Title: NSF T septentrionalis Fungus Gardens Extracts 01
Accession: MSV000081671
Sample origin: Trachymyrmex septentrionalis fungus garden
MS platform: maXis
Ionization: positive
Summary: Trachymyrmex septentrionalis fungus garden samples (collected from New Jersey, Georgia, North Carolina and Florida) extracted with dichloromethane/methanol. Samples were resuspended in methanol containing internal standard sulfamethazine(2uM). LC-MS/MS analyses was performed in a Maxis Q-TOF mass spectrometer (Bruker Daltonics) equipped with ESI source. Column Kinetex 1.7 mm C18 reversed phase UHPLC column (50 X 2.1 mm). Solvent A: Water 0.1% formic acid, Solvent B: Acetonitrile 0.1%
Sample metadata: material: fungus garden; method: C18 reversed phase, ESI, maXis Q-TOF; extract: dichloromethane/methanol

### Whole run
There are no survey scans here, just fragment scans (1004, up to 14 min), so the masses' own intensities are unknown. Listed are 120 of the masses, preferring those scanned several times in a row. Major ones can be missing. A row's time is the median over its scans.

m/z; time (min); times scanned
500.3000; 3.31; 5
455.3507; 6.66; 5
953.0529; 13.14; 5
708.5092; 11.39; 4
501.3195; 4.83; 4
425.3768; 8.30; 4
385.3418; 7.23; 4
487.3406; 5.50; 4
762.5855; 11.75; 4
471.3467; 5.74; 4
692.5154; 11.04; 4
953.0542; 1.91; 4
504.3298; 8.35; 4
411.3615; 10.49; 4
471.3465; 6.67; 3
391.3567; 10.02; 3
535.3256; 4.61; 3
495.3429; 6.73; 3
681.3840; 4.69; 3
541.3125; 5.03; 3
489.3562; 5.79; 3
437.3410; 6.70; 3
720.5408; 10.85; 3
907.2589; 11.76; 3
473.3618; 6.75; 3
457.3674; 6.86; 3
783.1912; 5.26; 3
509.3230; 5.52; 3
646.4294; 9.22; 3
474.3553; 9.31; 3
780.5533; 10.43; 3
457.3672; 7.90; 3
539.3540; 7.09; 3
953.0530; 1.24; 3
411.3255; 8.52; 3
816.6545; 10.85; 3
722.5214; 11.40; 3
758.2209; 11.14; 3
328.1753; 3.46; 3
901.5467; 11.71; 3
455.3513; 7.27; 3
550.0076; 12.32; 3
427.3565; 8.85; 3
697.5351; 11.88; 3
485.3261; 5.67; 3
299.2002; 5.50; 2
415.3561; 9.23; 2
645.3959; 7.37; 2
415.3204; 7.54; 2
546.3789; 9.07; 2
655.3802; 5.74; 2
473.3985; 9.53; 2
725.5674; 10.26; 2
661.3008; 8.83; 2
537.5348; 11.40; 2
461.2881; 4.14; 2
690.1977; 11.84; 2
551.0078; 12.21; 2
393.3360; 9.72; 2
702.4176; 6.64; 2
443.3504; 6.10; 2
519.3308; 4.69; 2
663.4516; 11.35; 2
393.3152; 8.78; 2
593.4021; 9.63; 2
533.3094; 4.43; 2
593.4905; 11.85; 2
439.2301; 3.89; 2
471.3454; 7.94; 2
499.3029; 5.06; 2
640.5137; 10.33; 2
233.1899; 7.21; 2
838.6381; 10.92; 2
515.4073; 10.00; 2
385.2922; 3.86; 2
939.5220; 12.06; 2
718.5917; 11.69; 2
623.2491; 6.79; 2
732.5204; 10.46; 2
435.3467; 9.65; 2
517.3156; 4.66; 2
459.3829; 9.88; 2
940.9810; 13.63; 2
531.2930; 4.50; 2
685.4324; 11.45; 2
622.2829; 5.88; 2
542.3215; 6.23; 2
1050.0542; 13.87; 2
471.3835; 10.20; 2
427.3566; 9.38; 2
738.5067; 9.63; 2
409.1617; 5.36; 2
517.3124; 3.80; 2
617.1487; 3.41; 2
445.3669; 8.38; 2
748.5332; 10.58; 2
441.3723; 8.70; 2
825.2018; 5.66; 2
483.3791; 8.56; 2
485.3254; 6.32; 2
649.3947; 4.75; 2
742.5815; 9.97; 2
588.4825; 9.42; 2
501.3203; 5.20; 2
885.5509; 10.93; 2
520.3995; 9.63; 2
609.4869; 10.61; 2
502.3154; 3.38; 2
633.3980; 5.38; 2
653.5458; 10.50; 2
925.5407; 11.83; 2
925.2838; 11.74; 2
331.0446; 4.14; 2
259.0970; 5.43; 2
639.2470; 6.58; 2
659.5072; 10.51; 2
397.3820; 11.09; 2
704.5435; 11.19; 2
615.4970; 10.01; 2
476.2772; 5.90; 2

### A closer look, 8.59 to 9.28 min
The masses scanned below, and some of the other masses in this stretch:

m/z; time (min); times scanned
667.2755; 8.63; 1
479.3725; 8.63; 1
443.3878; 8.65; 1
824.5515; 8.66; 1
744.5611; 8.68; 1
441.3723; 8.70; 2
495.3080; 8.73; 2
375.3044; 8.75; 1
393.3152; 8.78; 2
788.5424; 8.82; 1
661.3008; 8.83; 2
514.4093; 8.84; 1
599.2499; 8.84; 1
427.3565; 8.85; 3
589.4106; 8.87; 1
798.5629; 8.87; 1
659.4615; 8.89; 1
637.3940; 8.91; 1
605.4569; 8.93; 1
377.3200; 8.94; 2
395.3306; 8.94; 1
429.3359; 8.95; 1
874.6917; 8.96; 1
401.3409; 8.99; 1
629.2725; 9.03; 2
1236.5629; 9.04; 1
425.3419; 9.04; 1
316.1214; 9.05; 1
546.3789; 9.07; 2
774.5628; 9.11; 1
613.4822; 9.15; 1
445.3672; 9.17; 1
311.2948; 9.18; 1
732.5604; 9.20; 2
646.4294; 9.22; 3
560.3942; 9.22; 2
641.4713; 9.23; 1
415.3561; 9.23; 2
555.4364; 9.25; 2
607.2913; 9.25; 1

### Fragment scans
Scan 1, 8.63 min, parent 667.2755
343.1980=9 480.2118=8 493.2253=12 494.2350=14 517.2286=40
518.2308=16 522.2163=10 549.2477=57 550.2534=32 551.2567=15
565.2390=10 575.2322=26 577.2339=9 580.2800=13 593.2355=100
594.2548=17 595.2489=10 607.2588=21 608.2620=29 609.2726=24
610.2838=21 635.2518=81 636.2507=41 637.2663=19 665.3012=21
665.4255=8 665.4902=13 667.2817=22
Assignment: C37H39N4O8+; most likely C37H38N4O8 as [M+H]+. No structure assigned.

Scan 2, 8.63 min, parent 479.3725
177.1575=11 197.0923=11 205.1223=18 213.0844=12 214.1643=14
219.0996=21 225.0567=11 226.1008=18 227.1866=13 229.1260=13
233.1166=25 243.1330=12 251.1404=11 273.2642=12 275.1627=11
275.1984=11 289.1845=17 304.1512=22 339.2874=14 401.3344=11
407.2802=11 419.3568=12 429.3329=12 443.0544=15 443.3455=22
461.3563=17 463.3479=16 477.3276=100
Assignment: Best ion formula, uncertain: C29H51O5+. Much of the strong signal is not assigned to this ion.

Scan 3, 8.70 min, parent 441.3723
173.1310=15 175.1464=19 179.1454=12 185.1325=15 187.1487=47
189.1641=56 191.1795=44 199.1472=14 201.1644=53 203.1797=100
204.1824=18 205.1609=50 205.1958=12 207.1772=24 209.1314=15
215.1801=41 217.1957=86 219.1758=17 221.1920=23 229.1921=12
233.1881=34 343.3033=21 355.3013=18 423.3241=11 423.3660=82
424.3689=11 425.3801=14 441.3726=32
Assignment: The ion is C30H49O2+. (p = 1.00).
Annotated peaks: 185.1325 C14H17+; 187.1487 C14H19+; 189.1641 C14H21+; 191.1795 C14H23+; 199.1472 C15H19+; 201.1644 C15H21+; 203.1797 C15H23+; 205.1958 C15H25+; 209.1314 C16H17+; 215.1801 C16H23+; 217.1957 C16H25+; 441.3726 C30H49O2+ (precursor)

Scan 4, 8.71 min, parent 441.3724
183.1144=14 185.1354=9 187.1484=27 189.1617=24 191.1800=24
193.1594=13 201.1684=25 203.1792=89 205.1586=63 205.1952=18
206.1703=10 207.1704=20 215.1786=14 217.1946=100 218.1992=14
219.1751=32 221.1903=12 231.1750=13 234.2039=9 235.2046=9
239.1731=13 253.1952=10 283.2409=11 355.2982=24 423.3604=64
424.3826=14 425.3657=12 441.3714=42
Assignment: The ion is C30H49O2+. (p = 1.00).
Annotated peaks: 187.1484 C14H19+; 191.1800 C14H23+; 193.1594 C13H21O+; 203.1792 C15H23+; 205.1586 C14H21O+; 205.1952 C15H25+; 215.1786 C16H23+; 217.1946 C16H25+; 219.1751 C15H23O+; 221.1903 C15H25O+; 231.1750 C16H23O+; 235.2046 C16H27O+; 253.1952 C19H25+; 283.2409 C21H31+; 355.2982 C25H39O+; 423.3604 C30H47O+; 441.3714 C30H49O2+ (precursor)

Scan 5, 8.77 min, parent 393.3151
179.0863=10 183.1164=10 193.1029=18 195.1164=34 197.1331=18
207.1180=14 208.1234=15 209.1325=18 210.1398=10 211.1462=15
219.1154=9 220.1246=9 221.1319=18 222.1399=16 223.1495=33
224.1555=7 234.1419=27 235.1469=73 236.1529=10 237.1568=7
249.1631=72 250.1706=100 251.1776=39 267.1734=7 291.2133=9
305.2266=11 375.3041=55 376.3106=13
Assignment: Best ion formula, uncertain: C28H41O+. (p = 0.86).
Annotated peaks: 179.0863 C14H11+; 183.1164 C14H15+; 195.1164 C15H15+; 197.1331 C15H17+; 209.1325 C16H17+; 221.1319 C17H17+; 222.1399 C17H18+•; 235.1469 C18H19+; 249.1631 C19H21+; 250.1706 C19H22+•; 267.1734 C19H23O+; 305.2266 C23H29+; 375.3041 C28H39+; 376.3106 C28H40+•

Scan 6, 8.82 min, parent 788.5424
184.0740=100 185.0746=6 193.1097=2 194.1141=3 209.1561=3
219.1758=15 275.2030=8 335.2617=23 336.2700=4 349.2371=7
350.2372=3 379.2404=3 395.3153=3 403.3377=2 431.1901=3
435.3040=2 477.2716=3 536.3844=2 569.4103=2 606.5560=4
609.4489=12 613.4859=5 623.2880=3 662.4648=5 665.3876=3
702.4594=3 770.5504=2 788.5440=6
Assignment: Best ion formula, uncertain: C42H79NO10P+. (p = 0.85).
Annotated peaks: 184.0740 C5H15NO4P+; 335.2617 C24H33N+•; 349.2371 C21H33O4+; 788.5440 C42H79NO10P+ (precursor)

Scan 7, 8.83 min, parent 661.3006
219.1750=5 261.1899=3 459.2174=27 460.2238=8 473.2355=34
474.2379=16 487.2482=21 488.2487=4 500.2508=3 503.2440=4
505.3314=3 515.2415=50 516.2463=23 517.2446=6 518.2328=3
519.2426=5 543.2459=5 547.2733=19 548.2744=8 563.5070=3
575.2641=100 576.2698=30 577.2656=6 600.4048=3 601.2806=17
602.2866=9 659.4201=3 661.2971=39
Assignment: Precursor loses C2H4O2 to 601.2806, C6H10O4 to 515.2415.

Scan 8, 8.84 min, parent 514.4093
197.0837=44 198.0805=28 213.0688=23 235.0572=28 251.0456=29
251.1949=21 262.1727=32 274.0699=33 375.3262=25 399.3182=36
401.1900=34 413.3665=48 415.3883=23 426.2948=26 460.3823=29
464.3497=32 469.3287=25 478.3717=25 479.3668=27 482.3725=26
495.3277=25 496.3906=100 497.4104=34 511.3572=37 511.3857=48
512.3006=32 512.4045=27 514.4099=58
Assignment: Best ion formula, uncertain: C29H56NO6+.

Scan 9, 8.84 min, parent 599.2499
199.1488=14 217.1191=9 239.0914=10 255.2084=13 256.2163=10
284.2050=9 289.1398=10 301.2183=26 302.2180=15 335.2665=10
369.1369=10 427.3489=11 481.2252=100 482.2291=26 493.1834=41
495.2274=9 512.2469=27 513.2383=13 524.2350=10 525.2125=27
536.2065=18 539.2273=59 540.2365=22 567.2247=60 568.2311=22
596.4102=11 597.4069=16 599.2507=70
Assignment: Precursor loses CH4O to 567.2247, C2H4O2 to 539.2273.

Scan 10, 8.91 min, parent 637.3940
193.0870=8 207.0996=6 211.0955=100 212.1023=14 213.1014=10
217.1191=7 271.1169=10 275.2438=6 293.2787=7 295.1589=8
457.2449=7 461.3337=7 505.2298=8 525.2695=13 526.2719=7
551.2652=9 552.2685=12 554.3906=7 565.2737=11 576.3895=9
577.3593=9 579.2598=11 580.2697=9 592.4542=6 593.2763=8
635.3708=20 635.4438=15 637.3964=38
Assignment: The ion is C35H57O10+. (p = 0.91).
Annotated peaks: 211.0955 C11H15O4+; 271.1169 C13H19O6+; 457.2449 C23H37O9+; 525.2695 C27H41O10+; 637.3964 C35H57O10+ (precursor)

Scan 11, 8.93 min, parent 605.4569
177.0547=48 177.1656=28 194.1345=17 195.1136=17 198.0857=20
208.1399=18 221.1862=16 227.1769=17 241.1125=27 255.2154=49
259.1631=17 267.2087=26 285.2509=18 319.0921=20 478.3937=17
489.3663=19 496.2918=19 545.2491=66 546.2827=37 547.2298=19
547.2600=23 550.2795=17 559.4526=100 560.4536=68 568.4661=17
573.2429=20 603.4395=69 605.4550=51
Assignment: Best ion formula, uncertain: C40H61O4+.

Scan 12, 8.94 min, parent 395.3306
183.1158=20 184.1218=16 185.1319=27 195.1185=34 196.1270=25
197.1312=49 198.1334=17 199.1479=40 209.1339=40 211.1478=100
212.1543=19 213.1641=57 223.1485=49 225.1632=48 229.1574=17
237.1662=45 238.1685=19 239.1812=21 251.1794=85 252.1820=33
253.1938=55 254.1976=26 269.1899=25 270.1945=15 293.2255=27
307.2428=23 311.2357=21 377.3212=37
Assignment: The ion is C28H43O+. (p = 1.00).
Annotated peaks: 183.1158 C14H15+; 185.1319 C14H17+; 199.1479 C15H19+; 211.1478 C16H19+; 213.1641 C16H21+; 223.1485 C17H19+; 225.1632 C17H21+; 229.1574 C16H21O+; 251.1794 C19H23+; 253.1938 C19H25+; 269.1899 C19H25O+; 293.2255 C22H29+; 307.2428 C23H31+; 311.2357 C22H31O+; 377.3212 C28H41+

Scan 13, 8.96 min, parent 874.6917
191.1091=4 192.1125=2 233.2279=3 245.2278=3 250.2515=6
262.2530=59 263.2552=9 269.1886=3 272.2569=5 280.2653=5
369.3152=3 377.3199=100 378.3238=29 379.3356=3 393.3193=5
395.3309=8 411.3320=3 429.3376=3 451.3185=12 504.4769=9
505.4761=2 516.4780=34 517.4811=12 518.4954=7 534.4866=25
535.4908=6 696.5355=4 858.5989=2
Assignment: Best ion formula, uncertain: C56H92NO6+. This scan alone may not settle the call. (p = 0.82).
Annotated peaks: 250.2515 C17H32N+; 262.2530 C18H32N+; 272.2569 C16H34NO2+; 377.3199 C28H41+; 393.3193 C21H45O6+; 395.3309 C28H43O+; 451.3185 C30H43O3+; 504.4769 C33H62NO2+; 516.4780 C34H62NO2+; 534.4866 C34H64NO3+

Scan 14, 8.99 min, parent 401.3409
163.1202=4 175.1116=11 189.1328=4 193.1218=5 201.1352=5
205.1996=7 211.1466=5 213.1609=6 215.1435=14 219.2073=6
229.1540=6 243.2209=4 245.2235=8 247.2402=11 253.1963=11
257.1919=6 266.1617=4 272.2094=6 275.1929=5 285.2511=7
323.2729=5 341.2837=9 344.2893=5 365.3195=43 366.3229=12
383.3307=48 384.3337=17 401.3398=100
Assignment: The ion is C27H45O2+. (p = 1.00).
Annotated peaks: 175.1116 C12H15O+; 193.1218 C12H17O2+; 215.1435 C15H19O+; 323.2729 C24H35+; 341.2837 C24H37O+; 365.3195 C27H41+; 383.3307 C27H43O+; 401.3398 C27H45O2+ (precursor)
Possible structures for C27H44O2 [M+H]+ (probability): 0.46 alfacalcidol, C=C1C(=CC=C2CCCC3(C)C2CCC3C(C)CCCC(C)C)CC(O)CC1O; 0.06 Calcidiol, C=C1CCC(O)CC1=CC=C1CCCC2(C)C1CCC2C(C)CCCC(C)(C)O; 0.05 Cholesta-5,7-diene-1,3-diol, CC(C)CCCC(C)C1CCC2C3=CC=C4CC(O)CC(O)C4(C)C3CCC21C; 0.43 none of these

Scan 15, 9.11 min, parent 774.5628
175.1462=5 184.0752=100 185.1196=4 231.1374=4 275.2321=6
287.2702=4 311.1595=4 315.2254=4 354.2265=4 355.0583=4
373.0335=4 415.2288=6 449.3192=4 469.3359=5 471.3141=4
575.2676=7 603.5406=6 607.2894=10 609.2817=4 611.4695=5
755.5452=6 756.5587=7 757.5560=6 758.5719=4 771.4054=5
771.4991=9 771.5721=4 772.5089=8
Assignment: Probably PC 34:2;O, C42H80NO9P, as [M+H]+. (p = 0.74).
Annotated peaks: 184.0752 C12H10NO+

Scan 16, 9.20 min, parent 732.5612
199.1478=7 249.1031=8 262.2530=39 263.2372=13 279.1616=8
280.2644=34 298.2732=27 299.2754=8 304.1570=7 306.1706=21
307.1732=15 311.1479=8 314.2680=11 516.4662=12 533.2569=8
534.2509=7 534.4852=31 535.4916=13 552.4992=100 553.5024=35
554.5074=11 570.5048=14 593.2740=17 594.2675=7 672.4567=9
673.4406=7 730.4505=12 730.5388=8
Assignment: C40H78NO10+; most likely C40H77NO10 as [M+H]+. No structure assigned. (p = 0.98).
Annotated peaks: 199.1478 C15H19+; 262.2530 C18H32N+; 263.2372 C18H31O+; 280.2644 C18H34NO+; 298.2732 C18H36NO2+; 306.1706 C17H24NO4+; 311.1479 C16H23O6+; 314.2680 C18H36NO3+; 534.4852 C34H64NO3+; 552.4992 C34H66NO4+

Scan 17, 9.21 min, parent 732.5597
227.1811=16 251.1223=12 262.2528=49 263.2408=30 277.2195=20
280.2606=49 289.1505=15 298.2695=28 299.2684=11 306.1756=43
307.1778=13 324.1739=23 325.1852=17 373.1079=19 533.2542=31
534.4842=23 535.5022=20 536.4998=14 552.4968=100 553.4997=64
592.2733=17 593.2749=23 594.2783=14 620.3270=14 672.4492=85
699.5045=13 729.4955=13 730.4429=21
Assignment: Probably HexCer 34:1;O4, C40H77NO10, as [M+H]+.

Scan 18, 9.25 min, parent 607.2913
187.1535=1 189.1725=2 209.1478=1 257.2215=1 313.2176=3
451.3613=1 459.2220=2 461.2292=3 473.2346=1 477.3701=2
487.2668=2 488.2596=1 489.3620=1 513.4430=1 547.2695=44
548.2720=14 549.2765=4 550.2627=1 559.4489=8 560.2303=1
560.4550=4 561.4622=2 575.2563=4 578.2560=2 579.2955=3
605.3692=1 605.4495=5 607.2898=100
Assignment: Best ion formula, uncertain: C36H39N4O5+. (p = 0.54).
Annotated peaks: 547.2695 C34H35N4O3+; 579.2955 C35H39N4O4+; 607.2898 C36H39N4O5+ (precursor)

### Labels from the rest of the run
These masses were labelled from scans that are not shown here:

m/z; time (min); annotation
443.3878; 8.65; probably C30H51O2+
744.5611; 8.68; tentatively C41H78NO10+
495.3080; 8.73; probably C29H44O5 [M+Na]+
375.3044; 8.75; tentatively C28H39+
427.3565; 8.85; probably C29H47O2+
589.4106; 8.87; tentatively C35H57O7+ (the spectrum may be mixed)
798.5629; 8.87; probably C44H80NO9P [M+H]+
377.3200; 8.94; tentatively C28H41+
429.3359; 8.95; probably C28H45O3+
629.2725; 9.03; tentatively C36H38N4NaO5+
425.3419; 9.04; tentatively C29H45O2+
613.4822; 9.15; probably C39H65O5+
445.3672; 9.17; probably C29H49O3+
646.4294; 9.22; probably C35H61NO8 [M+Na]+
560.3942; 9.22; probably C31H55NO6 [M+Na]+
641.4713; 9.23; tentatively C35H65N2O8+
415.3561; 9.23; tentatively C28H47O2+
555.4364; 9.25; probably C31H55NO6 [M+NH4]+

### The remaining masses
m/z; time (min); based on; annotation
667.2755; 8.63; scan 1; probably C37H38N4O8 [M+H]+
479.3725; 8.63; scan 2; tentatively C29H51O5+ (the spectrum may be mixed)
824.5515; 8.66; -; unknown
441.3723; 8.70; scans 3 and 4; C30H49O2+
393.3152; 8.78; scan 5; tentatively C28H41O+
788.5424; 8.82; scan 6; tentatively C42H79NO10P+
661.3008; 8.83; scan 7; unknown
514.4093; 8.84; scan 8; tentatively C29H56NO6+
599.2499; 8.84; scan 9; unknown
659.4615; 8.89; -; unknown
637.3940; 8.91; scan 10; C35H57O10+
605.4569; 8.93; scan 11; tentatively C40H61O4+
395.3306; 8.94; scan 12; C28H43O+
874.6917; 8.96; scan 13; tentatively C56H92NO6+
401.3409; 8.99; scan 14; C27H45O2+
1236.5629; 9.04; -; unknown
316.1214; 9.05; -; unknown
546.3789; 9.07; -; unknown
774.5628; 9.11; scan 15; likely PC 34:2;O, C42H80NO9P [M+H]+
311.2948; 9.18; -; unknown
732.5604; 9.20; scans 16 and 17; likely HexCer 34:1;O4, C40H77NO10 [M+H]+
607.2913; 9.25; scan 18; tentatively C36H39N4O5+